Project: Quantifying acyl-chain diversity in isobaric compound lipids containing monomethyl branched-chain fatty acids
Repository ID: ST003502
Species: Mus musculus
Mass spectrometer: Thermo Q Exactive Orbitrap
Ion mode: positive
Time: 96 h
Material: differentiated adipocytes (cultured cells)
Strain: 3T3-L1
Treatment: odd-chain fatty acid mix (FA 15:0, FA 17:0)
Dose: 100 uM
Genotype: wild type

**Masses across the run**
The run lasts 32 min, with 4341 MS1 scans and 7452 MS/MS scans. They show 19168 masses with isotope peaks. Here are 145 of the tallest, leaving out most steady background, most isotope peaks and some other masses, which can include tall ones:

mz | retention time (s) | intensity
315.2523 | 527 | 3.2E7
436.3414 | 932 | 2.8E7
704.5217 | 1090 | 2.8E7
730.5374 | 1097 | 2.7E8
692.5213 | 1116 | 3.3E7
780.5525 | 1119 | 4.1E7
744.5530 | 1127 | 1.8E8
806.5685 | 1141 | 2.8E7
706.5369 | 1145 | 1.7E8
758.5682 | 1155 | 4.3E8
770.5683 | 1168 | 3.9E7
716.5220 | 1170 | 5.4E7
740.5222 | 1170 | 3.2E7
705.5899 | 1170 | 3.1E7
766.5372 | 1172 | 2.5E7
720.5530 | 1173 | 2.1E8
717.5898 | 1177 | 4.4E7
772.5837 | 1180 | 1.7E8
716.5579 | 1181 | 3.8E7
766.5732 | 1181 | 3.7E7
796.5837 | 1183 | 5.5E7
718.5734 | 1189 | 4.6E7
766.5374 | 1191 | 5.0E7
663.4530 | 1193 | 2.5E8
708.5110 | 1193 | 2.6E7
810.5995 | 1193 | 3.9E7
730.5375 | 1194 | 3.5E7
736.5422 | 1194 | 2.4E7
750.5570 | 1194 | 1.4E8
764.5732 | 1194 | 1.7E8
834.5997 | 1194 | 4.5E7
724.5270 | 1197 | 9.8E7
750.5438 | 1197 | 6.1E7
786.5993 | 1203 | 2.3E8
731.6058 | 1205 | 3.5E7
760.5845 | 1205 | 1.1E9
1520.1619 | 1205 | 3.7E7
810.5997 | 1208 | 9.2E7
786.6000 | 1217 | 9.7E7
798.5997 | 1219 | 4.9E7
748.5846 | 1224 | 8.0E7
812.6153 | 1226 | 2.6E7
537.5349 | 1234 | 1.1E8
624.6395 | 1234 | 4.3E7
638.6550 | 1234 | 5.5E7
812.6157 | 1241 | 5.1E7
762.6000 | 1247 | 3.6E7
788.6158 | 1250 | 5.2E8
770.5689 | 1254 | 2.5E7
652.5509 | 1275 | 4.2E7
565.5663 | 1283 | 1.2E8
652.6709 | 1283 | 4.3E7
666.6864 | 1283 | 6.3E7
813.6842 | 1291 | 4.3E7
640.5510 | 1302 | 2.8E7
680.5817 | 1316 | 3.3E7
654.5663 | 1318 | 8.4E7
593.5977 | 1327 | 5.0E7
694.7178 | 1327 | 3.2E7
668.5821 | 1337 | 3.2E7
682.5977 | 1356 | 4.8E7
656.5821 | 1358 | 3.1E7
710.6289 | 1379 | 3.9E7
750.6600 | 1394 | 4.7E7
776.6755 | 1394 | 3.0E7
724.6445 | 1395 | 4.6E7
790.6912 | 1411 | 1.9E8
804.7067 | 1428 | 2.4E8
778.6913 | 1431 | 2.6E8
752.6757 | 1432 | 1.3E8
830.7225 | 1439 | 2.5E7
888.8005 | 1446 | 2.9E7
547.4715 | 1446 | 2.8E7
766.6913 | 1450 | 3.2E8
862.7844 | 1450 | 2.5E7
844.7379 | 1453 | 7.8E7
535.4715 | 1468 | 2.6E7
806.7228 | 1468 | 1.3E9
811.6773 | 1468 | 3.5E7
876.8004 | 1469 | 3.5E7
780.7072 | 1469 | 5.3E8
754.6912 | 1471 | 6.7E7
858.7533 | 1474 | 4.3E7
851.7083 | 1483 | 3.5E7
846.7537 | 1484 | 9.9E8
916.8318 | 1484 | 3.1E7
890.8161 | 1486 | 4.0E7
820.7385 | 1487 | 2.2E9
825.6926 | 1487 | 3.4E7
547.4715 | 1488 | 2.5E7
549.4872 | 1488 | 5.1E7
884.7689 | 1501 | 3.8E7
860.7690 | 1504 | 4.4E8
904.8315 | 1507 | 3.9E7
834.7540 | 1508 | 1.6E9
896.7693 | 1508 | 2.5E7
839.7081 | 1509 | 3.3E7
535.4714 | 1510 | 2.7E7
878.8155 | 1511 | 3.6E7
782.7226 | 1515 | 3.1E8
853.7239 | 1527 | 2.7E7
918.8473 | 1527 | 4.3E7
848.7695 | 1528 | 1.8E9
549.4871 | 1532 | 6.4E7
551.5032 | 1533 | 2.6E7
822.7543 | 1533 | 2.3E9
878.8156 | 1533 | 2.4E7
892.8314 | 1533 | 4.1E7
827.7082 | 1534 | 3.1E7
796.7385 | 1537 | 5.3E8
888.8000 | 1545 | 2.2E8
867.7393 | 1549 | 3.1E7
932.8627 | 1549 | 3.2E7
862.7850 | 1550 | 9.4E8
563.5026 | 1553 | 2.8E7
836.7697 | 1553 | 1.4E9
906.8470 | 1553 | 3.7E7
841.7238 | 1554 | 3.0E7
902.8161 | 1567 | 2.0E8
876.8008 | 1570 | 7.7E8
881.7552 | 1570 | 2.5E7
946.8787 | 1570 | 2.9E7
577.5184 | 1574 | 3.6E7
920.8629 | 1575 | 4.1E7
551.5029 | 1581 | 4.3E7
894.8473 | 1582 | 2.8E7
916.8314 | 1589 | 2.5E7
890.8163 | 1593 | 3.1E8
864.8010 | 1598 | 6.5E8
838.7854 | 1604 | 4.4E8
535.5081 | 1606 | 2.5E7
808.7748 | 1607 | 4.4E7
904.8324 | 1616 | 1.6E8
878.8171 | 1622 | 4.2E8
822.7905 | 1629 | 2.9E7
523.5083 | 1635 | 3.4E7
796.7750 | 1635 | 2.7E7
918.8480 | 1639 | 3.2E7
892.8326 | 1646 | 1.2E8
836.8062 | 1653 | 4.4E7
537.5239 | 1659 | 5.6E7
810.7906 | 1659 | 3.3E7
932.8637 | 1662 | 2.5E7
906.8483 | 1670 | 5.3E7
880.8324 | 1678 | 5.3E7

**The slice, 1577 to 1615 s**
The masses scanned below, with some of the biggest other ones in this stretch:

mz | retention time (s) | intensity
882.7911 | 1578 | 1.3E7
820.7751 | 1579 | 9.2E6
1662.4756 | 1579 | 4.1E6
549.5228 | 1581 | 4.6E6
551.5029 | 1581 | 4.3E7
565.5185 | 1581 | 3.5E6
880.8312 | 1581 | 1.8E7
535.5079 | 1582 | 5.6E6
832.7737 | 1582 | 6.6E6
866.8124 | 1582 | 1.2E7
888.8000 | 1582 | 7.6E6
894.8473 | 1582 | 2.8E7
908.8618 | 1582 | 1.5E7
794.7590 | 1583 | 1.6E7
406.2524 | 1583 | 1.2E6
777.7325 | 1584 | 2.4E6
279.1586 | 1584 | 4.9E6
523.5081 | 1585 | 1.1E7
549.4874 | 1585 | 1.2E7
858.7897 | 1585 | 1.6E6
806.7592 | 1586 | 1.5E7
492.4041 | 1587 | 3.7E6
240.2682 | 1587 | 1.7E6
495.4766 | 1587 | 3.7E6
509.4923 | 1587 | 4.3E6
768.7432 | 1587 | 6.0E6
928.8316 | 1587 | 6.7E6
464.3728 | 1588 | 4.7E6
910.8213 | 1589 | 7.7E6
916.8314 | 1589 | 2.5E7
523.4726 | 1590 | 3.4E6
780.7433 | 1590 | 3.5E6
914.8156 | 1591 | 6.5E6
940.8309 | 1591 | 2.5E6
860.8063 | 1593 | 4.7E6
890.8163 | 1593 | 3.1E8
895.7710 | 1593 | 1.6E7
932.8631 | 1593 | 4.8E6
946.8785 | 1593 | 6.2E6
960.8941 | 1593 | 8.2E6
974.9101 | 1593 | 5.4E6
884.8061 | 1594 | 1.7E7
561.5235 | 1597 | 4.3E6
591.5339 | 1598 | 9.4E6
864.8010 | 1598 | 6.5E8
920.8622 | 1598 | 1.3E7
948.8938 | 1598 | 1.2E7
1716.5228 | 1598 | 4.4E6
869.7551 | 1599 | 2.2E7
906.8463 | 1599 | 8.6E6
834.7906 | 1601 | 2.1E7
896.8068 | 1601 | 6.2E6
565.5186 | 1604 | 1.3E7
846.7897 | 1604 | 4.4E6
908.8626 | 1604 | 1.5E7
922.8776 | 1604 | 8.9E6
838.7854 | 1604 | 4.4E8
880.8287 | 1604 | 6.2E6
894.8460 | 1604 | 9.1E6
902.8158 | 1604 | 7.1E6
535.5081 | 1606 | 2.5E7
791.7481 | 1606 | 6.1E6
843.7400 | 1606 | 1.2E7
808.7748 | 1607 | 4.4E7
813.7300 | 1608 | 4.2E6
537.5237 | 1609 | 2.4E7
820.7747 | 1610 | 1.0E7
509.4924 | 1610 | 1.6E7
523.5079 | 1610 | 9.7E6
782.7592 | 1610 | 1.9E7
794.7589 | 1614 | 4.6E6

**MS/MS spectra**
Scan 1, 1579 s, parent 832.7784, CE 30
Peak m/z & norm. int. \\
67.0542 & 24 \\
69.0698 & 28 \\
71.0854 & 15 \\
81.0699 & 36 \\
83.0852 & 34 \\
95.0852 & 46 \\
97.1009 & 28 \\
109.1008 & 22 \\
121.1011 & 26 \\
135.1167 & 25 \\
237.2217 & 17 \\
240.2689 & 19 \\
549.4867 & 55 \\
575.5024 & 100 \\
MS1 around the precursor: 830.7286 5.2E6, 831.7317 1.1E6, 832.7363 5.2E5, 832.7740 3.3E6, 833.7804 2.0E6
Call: C53H102NO5+; most likely C53H98O5 as [M+NH4]+. No structure assigned.
Peak assignments: 67.0542: C5H7+ | 69.0698: C5H9+ | 71.0854: C5H11+ | 81.0699: C6H9+ | 83.0852: C6H11+ | 95.0852: C7H11+ | 97.1009: C7H13+ | 109.1008: C8H13+ | 121.1011: C9H13+ | 135.1167: C10H15+ | 237.2217: C16H29O+ | 240.2689: C16H34N+ | 549.4867: C35H65O4+ | 575.5024: C37H67O4+

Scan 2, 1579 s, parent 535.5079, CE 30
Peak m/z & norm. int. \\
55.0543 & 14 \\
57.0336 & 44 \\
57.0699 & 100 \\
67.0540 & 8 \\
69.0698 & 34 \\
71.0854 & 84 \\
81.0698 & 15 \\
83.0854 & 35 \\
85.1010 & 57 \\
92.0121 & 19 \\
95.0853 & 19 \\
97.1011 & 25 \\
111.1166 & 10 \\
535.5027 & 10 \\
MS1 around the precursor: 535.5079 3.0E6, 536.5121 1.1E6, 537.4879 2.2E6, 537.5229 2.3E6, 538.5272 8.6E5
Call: Candidate ion formulas, none certain: C35H67O3+ 0.88. Assuming C35H67O3+: peaks explained: 111.1166 C8H15+, 97.1011 C7H13+, 95.0853 C7H11+, 85.1010 C6H13+, 83.0854 C6H11+, 81.0698 C6H9+, 71.0854 C5H11+, 69.0698 C5H9+, 67.0540 C5H7+, 57.0699 C4H9+, 57.0336 C3H5O+, 55.0543 C4H7+.

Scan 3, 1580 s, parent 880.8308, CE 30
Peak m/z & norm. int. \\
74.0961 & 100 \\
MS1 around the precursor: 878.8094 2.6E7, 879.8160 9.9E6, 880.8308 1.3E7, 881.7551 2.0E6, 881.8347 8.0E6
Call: Composition C55H110NO6+; not identified further. A better scan would help confirm this.

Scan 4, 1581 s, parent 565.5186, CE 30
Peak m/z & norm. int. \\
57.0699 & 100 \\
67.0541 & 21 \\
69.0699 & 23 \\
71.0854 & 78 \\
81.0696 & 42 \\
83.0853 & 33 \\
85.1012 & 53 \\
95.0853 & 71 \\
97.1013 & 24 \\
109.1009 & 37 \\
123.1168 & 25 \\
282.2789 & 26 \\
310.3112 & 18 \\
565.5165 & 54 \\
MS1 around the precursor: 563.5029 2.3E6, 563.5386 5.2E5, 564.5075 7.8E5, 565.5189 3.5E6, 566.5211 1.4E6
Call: Composition C36H69O4+; not identified further.
Peak assignments: 57.0699: C4H9+ | 67.0541: C5H7+ | 69.0699: C5H9+ | 71.0854: C5H11+ | 81.0696: C6H9+ | 83.0853: C6H11+ | 85.1012: C6H13+ | 95.0853: C7H11+ | 97.1013: C7H13+ | 109.1009: C8H13+ | 123.1168: C9H15+ | 565.5165: precursor

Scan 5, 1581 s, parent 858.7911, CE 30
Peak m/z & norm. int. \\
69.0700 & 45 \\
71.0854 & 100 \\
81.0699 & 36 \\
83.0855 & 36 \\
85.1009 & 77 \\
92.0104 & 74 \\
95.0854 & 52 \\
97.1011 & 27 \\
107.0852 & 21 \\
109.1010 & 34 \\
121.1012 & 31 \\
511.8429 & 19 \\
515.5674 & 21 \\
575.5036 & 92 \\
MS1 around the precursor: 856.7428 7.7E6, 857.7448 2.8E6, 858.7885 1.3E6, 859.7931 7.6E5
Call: Tentative composition C55H104NO5+.
Peak assignments: 69.0700: C5H9+ | 71.0854: C5H11+ | 81.0699: C6H9+ | 83.0855: C6H11+ | 85.1009: C6H13+ | 95.0854: C7H11+ | 97.1011: C7H13+ | 107.0852: C8H11+ | 109.1010: C8H13+ | 121.1012: C9H13+ | 575.5036: C37H67O4+

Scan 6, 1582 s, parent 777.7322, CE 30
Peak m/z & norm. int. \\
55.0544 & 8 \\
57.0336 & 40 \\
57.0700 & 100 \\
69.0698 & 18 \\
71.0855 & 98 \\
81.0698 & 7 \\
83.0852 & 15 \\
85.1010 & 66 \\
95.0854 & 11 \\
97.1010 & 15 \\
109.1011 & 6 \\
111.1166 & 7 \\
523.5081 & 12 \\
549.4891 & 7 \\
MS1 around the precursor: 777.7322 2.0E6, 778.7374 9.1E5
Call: Tentative composition C50H97O5+. This ion alone may not settle the call.
Peak assignments: 55.0544: C4H7+ | 57.0336: C3H5O+ | 57.0700: C4H9+ | 69.0698: C5H9+ | 71.0855: C5H11+ | 81.0698: C6H9+ | 83.0852: C6H11+ | 85.1010: C6H13+ | 95.0854: C7H11+ | 97.1010: C7H13+ | 109.1011: C8H13+ | 111.1166: C8H15+ | 523.5081: C34H67O3+

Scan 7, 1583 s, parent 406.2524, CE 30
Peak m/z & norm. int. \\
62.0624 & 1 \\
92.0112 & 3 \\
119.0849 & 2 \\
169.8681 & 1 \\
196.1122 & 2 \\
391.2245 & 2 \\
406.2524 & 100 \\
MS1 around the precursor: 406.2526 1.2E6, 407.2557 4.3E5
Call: Composition C30H32N+; not identified further. A better scan would help confirm this.

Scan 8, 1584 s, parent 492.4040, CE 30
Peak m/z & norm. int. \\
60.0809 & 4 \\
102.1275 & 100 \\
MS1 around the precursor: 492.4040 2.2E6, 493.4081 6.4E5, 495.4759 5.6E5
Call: Tentative composition C30H54NO4+.

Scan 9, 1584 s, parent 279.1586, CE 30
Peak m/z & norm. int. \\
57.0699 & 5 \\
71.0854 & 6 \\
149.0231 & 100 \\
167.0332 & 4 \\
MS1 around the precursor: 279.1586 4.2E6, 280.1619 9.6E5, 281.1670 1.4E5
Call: [M+H]+ of C16H22O4; best candidate, uncertain: MEHP, CCCCC(CC)COC(=O)c1ccccc1C(=O)O.
Peak assignments: 57.0699: C4H9+ | 71.0854: C5H11+ | 149.0231: C8H5O3+
Candidates for C16H22O4 [M+H]+, with the chance of each: MEHP, CCCCC(CC)COC(=O)c1ccccc1C(=O)O (66%) | Octyl hydrogen phthalate, CCCCCCCCOC(=O)c1ccccc1C(=O)O (4%) | something else (30%)

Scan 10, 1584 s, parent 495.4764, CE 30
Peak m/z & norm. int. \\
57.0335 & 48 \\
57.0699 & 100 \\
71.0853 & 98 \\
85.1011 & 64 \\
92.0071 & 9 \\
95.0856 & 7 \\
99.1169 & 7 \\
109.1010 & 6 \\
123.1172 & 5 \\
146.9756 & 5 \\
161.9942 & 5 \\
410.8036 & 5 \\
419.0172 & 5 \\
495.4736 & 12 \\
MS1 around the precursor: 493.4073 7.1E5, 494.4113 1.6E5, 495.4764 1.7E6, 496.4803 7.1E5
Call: Candidate ion formulas, none certain: C32H63O3+ 0.90. Top candidate: [M+H]+ of C32H62O3. Assuming C32H63O3+: peaks explained: 123.1172 C9H15+, 109.1010 C8H13+, 99.1169 C7H15+, 95.0856 C7H11+, 85.1011 C6H13+, 71.0853 C5H11+, 57.0699 C4H9+, 57.0335 C3H5O+.

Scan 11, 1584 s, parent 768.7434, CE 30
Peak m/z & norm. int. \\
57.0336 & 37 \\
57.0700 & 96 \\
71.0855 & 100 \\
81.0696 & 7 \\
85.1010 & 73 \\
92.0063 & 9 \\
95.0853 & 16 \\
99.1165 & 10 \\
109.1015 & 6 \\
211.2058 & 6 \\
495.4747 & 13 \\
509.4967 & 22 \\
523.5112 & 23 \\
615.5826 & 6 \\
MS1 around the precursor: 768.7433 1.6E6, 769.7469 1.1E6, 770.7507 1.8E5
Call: Tentative composition C48H98NO5+.
Peak assignments: 57.0336: C3H5O+ | 57.0700: C4H9+ | 71.0855: C5H11+ | 81.0696: C6H9+ | 85.1010: C6H13+ | 95.0853: C7H11+ | 99.1165: C7H15+ | 109.1015: C8H13+ | 211.2058: C14H27O+ | 495.4747: C32H63O3+

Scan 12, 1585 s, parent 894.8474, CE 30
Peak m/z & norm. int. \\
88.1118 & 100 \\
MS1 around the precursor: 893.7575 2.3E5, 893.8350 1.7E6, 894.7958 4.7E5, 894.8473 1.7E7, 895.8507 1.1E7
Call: Tentative composition C56H112NO6+. Likely class: Glycerolipids.

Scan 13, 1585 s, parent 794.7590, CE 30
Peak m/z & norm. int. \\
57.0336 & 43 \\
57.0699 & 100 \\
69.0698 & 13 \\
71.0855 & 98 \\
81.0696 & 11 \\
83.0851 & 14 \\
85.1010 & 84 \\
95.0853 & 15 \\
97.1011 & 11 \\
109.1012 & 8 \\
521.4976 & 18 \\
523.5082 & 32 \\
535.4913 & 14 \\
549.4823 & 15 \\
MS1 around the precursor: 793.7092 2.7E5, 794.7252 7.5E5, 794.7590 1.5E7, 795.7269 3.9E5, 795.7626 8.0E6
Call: C50H100NO5+; most likely C50H96O5 as [M+NH4]+. No structure assigned.
Peak assignments: 57.0336: C3H5O+ | 57.0699: C4H9+ | 69.0698: C5H9+ | 71.0855: C5H11+ | 81.0696: C6H9+ | 83.0851: C6H11+ | 85.1010: C6H13+ | 95.0853: C7H11+ | 97.1011: C7H13+ | 109.1012: C8H13+ | 523.5082: C34H67O3+

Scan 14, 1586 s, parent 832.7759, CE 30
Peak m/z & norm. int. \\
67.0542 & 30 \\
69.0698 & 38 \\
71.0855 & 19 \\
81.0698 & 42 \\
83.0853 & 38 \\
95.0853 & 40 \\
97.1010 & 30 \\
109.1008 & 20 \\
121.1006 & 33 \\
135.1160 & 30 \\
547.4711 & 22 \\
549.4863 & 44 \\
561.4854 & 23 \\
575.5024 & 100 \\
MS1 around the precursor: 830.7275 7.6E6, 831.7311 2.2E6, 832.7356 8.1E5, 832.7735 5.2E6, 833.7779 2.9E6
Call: Tentative composition C53H102NO5+.
Peak assignments: 67.0542: C5H7+ | 69.0698: C5H9+ | 71.0855: C5H11+ | 81.0698: C6H9+ | 83.0853: C6H11+ | 95.0853: C7H11+ | 97.1010: C7H13+ | 109.1008: C8H13+ | 121.1006: C9H13+ | 135.1160: C10H15+ | 547.4711: C35H63O4+ | 549.4863: C35H65O4+ | 561.4854: C36H65O4+ | 575.5024: C37H67O4+

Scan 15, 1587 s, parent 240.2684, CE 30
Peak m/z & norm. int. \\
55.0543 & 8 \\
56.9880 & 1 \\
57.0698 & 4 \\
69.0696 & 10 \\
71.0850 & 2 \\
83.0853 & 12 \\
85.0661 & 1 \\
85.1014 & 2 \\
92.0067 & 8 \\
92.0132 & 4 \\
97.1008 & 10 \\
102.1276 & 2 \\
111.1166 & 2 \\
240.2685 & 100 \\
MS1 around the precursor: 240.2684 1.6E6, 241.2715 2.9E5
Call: Composition C16H34N+; not identified further.
Peak assignments: 55.0543: C4H7+ | 57.0698: C4H9+ | 69.0696: C5H9+ | 71.0850: C5H11+ | 83.0853: C6H11+ | 85.1014: C6H13+ | 97.1008: C7H13+ | 102.1276: C6H16N+ | 111.1166: C8H15+ | 240.2685: precursor

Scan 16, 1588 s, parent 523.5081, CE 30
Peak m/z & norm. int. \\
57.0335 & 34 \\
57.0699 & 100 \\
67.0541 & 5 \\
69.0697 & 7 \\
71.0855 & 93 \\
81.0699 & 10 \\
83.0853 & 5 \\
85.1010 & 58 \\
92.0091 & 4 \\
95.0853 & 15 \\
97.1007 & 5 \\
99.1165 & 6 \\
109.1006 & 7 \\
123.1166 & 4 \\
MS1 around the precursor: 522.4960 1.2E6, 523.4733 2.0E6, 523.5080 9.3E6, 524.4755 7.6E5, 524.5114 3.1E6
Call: Comes out with scan 13, whose fragments include this mass, so it may be a piece broken off in the ion source. From this scan alone: Tentative composition C34H67O3+.
Peak assignments: 57.0335: C3H5O+ | 57.0699: C4H9+ | 67.0541: C5H7+ | 69.0697: C5H9+ | 71.0855: C5H11+ | 81.0699: C6H9+ | 83.0853: C6H11+ | 85.1010: C6H13+ | 95.0853: C7H11+ | 97.1007: C7H13+ | 99.1165: C7H15+ | 109.1006: C8H13+ | 123.1166: C9H15+

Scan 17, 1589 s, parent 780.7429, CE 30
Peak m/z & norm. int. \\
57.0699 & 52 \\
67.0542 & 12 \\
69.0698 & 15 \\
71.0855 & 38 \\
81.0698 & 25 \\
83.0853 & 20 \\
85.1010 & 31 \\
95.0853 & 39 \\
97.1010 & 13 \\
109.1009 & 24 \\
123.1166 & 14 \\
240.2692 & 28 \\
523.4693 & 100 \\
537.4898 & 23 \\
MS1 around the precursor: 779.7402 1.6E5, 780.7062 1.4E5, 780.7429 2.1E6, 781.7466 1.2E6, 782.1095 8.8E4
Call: Tentative composition C49H98NO5+.
Peak assignments: 57.0699: C4H9+ | 67.0542: C5H7+ | 69.0698: C5H9+ | 71.0855: C5H11+ | 81.0698: C6H9+ | 83.0853: C6H11+ | 85.1010: C6H13+ | 95.0853: C7H11+ | 97.1010: C7H13+ | 109.1009: C8H13+ | 123.1166: C9H15+ | 523.4693: C33H63O4+

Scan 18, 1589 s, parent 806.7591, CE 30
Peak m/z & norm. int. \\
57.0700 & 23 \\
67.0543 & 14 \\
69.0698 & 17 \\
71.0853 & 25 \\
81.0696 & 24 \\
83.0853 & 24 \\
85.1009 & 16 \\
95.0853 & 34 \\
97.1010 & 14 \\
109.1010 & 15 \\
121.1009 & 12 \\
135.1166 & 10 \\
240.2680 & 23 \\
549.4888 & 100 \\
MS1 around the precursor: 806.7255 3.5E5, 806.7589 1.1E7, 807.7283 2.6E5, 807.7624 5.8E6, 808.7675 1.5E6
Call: Composition C51H100NO5+; not identified further. Likely class: Glycerolipids.
Peak assignments: 57.0700: C4H9+ | 67.0543: C5H7+ | 69.0698: C5H9+ | 71.0853: C5H11+ | 81.0696: C6H9+ | 83.0853: C6H11+ | 85.1009: C6H13+ | 95.0853: C7H11+ | 97.1010: C7H13+ | 109.1010: C8H13+ | 121.1009: C9H13+ | 135.1166: C10H15+ | 240.2680: C16H34N+

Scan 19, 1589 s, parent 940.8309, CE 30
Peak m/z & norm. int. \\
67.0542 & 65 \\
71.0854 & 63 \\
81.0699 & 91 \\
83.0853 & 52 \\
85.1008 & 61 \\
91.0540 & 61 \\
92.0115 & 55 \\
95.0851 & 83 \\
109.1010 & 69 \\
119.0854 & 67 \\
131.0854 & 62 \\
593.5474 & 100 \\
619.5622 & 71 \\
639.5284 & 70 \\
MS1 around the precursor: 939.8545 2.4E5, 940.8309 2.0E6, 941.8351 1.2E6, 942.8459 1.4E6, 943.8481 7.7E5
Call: Composition C60H110NO6+; not identified further.
Peak assignments: 67.0542: C5H7+ | 71.0854: C5H11+ | 81.0699: C6H9+ | 83.0853: C6H11+ | 85.1008: C6H13+ | 91.0540: C7H7+ | 95.0851: C7H11+ | 109.1010: C8H13+ | 119.0854: C9H11+ | 131.0854: C10H11+ | 593.5474: C38H73O4+

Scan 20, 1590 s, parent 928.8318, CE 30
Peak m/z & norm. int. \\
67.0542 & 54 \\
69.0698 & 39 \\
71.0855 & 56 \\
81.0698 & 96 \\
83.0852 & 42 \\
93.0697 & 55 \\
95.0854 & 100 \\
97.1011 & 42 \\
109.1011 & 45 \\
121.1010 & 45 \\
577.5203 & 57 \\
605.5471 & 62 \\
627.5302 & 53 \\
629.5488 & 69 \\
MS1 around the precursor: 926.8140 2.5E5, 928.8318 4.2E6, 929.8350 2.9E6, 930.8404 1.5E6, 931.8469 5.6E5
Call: triacylglycerol; TG 56:4; C59H106O6; [M+NH4]+. Only the total of carbons and double bonds is known.
Peak assignments: 67.0542: C5H7+ | 69.0698: C5H9+ | 71.0855: C5H11+ | 81.0698: C6H9+ | 83.0852: C6H11+ | 93.0697: C7H9+ | 95.0854: C7H11+ | 97.1011: C7H13+ | 109.1011: C8H13+ | 121.1010: C9H13+ | 605.5471: C39H73O4+ | 629.5488: C41H73O4+

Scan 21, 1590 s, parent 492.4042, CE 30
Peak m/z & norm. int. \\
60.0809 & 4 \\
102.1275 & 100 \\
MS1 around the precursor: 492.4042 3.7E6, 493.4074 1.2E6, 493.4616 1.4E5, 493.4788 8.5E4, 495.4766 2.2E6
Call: Tentative composition C30H54NO4+.

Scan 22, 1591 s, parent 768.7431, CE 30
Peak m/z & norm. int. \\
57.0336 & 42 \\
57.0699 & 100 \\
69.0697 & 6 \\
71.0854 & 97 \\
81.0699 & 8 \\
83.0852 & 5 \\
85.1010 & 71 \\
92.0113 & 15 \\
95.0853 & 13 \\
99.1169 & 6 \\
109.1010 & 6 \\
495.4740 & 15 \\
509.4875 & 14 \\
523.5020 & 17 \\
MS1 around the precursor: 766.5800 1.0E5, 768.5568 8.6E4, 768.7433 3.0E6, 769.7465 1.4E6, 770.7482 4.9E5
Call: Tentative composition C48H98NO5+.
Peak assignments: 57.0336: C3H5O+ | 57.0699: C4H9+ | 69.0697: C5H9+ | 71.0854: C5H11+ | 81.0699: C6H9+ | 83.0852: C6H11+ | 85.1010: C6H13+ | 95.0853: C7H11+ | 99.1169: C7H15+ | 109.1010: C8H13+

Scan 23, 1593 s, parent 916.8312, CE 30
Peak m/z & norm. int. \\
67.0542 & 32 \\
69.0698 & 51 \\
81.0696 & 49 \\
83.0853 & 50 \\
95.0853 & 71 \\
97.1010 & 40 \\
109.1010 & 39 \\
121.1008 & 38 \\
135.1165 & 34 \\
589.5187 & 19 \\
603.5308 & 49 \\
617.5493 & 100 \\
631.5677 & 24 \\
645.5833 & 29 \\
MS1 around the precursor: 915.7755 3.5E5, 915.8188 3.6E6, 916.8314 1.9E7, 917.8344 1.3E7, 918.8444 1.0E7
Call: [M+NH4]+ of TG 55:3, C58H106O6 (rule-based lipid annotation). Only the total of carbons and double bonds is known.
Peak assignments: 67.0542: C5H7+ | 69.0698: C5H9+ | 81.0696: C6H9+ | 83.0853: C6H11+ | 95.0853: C7H11+ | 97.1010: C7H13+ | 109.1010: C8H13+ | 121.1008: C9H13+ | 135.1165: C10H15+ | 589.5187: C38H69O4+ | 617.5493: C40H73O4+

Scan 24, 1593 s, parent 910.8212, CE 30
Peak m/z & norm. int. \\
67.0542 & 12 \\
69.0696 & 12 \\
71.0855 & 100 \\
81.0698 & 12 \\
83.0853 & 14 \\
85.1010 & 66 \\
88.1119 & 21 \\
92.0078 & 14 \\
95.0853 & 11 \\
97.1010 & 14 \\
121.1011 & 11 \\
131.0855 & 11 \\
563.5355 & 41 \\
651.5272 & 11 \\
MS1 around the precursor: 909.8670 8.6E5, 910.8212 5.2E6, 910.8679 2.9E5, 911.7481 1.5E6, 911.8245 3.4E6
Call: Tentative composition C59H108NO5+. This ion alone may not settle the call.
Peak assignments: 67.0542: C5H7+ | 69.0696: C5H9+ | 71.0855: C5H11+ | 81.0698: C6H9+ | 83.0853: C6H11+ | 85.1010: C6H13+ | 88.1119: C5H14N+ | 95.0853: C7H11+ | 97.1010: C7H13+ | 121.1011: C9H13+ | 131.0855: C10H11+

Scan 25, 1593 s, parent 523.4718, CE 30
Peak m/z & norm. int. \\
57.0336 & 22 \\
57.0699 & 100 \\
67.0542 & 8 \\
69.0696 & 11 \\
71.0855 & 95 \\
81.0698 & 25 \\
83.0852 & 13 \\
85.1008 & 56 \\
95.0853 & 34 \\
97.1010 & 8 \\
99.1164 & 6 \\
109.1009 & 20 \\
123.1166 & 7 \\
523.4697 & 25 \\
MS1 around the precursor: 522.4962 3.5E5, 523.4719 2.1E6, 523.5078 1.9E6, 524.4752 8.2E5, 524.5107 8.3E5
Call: C33H63O4+; most likely C33H64O5 as [M+H-H2O]+. No structure assigned.
Peak assignments: 57.0336: C3H5O+ | 57.0699: C4H9+ | 67.0542: C5H7+ | 69.0696: C5H9+ | 71.0855: C5H11+ | 81.0698: C6H9+ | 83.0852: C6H11+ | 85.1008: C6H13+ | 95.0853: C7H11+ | 97.1010: C7H13+ | 99.1164: C7H15+ | 109.1009: C8H13+ | 123.1166: C9H15+ | 523.4697: precursor

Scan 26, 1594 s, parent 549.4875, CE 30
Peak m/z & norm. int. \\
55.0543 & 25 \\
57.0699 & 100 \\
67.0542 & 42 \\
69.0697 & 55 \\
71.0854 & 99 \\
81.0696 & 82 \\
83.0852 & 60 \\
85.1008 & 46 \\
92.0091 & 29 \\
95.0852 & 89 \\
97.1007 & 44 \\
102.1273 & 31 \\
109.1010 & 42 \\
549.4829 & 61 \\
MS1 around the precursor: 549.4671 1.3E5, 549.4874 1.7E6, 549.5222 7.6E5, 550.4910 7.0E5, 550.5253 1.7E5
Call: Small ions: 109.1010 C8H13+, 102.1273 C6H16N+, 97.1007 C7H13+, 95.0852 C7H11+, 85.1008 C6H13+, 83.0852 C6H11+, 81.0696 C6H9+, 71.0854 C5H11+, 69.0697 C5H9+, 67.0542 C5H7+, 57.0699 C4H9+, 55.0543 C4H7+.

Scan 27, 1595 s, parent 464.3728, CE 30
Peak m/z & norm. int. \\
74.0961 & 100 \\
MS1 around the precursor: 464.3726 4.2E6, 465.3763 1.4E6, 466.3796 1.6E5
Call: Tentative composition C28H50NO4+.
Peak assignments: 74.0961: C4H12N+

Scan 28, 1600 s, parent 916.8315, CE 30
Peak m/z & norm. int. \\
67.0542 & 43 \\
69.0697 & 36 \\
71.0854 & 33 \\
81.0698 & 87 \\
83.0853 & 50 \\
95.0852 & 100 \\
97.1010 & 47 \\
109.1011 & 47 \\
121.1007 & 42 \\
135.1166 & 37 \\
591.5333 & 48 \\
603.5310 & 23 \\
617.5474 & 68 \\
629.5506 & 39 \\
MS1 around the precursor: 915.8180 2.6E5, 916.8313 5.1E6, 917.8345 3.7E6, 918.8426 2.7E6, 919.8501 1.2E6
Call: Level 3: TG 55:3 | C58H106O6 | [M+NH4]+. Sum composition; the individual chains are not resolved.
Peak assignments: 67.0542: C5H7+ | 69.0697: C5H9+ | 71.0854: C5H11+ | 81.0698: C6H9+ | 83.0853: C6H11+ | 95.0852: C7H11+ | 97.1010: C7H13+ | 109.1011: C8H13+ | 121.1007: C9H13+ | 135.1166: C10H15+ | 591.5333: C38H71O4+ | 617.5474: C40H73O4+ | 629.5506: C41H73O4+

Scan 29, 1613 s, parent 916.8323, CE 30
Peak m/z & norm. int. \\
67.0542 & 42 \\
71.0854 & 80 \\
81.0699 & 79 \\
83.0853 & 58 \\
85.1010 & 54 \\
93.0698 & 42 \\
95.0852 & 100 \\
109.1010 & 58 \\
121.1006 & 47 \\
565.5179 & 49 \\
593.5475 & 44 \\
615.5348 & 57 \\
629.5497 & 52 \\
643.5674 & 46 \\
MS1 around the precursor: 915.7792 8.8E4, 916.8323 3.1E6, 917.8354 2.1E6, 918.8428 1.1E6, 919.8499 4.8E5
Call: triacylglycerol; TG 55:3; C58H106O6; [M+NH4]+. Only the total of carbons and double bonds is known.
Peak assignments: 67.0542: C5H7+ | 71.0854: C5H11+ | 81.0699: C6H9+ | 83.0853: C6H11+ | 85.1010: C6H13+ | 93.0698: C7H9+ | 95.0852: C7H11+ | 109.1010: C8H13+ | 121.1006: C9H13+ | 565.5179: C36H69O4+ | 593.5475: C38H73O4+ | 615.5348: C40H71O4+ | 629.5497: C41H73O4+

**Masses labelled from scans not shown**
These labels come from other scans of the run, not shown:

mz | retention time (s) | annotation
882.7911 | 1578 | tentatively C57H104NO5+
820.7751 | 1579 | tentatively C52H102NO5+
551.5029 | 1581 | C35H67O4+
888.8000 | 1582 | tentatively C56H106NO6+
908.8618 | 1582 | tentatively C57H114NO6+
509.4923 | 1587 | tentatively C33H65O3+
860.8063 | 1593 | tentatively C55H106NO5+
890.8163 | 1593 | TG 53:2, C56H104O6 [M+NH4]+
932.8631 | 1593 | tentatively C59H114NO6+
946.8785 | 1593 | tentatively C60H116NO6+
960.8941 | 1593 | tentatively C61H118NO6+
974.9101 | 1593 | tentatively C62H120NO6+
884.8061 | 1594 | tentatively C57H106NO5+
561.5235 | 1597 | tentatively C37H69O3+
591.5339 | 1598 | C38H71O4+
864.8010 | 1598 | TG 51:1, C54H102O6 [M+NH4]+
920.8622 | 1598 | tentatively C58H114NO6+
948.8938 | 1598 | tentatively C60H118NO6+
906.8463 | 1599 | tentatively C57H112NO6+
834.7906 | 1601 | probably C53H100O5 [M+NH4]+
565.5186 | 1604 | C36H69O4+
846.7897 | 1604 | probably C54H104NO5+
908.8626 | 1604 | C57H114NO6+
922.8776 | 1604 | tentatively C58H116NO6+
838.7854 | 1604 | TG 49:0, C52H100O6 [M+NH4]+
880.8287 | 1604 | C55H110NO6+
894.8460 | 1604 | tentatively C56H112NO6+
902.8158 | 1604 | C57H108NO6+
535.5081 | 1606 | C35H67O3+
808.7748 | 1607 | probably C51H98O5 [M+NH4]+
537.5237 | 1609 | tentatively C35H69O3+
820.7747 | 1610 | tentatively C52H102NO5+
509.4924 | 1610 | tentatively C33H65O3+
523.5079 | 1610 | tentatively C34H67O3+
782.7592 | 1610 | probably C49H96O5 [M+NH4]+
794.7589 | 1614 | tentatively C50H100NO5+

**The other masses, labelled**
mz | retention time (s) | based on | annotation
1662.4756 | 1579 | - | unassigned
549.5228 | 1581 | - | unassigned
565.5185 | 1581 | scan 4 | C36H69O4+
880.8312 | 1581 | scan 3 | probably C55H110NO6+
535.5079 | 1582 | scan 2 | unassigned
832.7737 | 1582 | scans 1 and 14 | probably C53H98O5 [M+NH4]+
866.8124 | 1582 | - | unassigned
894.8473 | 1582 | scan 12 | tentatively C56H112NO6+
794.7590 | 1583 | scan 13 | probably C50H96O5 [M+NH4]+
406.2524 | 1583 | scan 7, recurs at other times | probably C30H32N+ (perhaps background, or a peak's tail)
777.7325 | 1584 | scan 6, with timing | probably [M+H]+ of the molecule that gives 794.7590 (C50H96O5)
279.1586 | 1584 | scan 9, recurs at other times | tentatively MEHP, C16H22O4 [M+H]+, usually a lab contaminant (perhaps background, or a peak's tail)
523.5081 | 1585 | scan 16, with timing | C34H67O3+, probably an in-source fragment of the molecule that gives 794.7590 (C50H96O5)
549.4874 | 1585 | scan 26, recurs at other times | unassigned (perhaps background, or a peak's tail)
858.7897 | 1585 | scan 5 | tentatively C55H104NO5+
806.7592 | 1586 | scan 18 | C51H100NO5+
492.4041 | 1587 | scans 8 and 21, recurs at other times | tentatively C30H54NO4+ (perhaps background, or a peak's tail)
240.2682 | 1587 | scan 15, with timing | C16H34N+, probably an in-source fragment of the molecule that gives 806.7592 (C51H100NO5+)
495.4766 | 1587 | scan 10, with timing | probably an in-source fragment of the molecule that gives 768.7432 (tentatively C48H98NO5+)
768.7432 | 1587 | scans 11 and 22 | tentatively C48H98NO5+
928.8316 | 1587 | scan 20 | TG 56:4, C59H106O6 [M+NH4]+
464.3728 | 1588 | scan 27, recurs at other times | tentatively C28H50NO4+ (perhaps background, or a peak's tail)
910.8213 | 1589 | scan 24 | tentatively C59H108NO5+
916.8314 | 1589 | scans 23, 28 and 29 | TG 55:3, C58H106O6 [M+NH4]+
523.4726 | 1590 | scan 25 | probably C33H64O5 [M+H-H2O]+
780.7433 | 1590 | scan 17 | tentatively C49H98NO5+
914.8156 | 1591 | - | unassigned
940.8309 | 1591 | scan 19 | C60H110NO6+
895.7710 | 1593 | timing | probably [M+Na]+ of the molecule that gives 890.8163 (TG 53:2)
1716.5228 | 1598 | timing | probably [2M+Na]+ of the molecule that gives 864.8010 (TG 51:1)
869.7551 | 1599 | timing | probably [M+Na]+ of the molecule that gives 864.8010 (TG 51:1)
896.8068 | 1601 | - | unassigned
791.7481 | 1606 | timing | probably [M+H]+ of the molecule that gives 808.7748 (C51H98O5)
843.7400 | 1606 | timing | probably [M+Na]+ of the molecule that gives 838.7854 (TG 49:0)
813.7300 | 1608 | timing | probably [M+Na]+ of the molecule that gives 808.7748 (C51H98O5)

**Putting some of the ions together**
- At 1583 s, 3 masses probably come from one molecule, C50H96O5: 794.7590 [M+NH4]+, 777.7325 [M+H]+ and 523.5081 fragment.
- At 1593 s, 2 masses probably come from one molecule, TG 53:2 (C56H104O6): 890.8163 [M+NH4]+ and 895.7710 [M+Na]+.
- At 1598 s, 3 masses probably come from one molecule, TG 51:1 (C54H102O6): 864.8010 [M+NH4]+, 869.7551 [M+Na]+ and 1716.5228 [2M+Na]+.
- At 1604 s, 2 masses probably come from one molecule, TG 49:0 (C52H100O6): 838.7854 [M+NH4]+ and 843.7400 [M+Na]+.
- At 1607 s, 3 masses probably come from one molecule, C51H98O5: 808.7748 [M+NH4]+, 791.7481 [M+H]+ and 813.7300 [M+Na]+.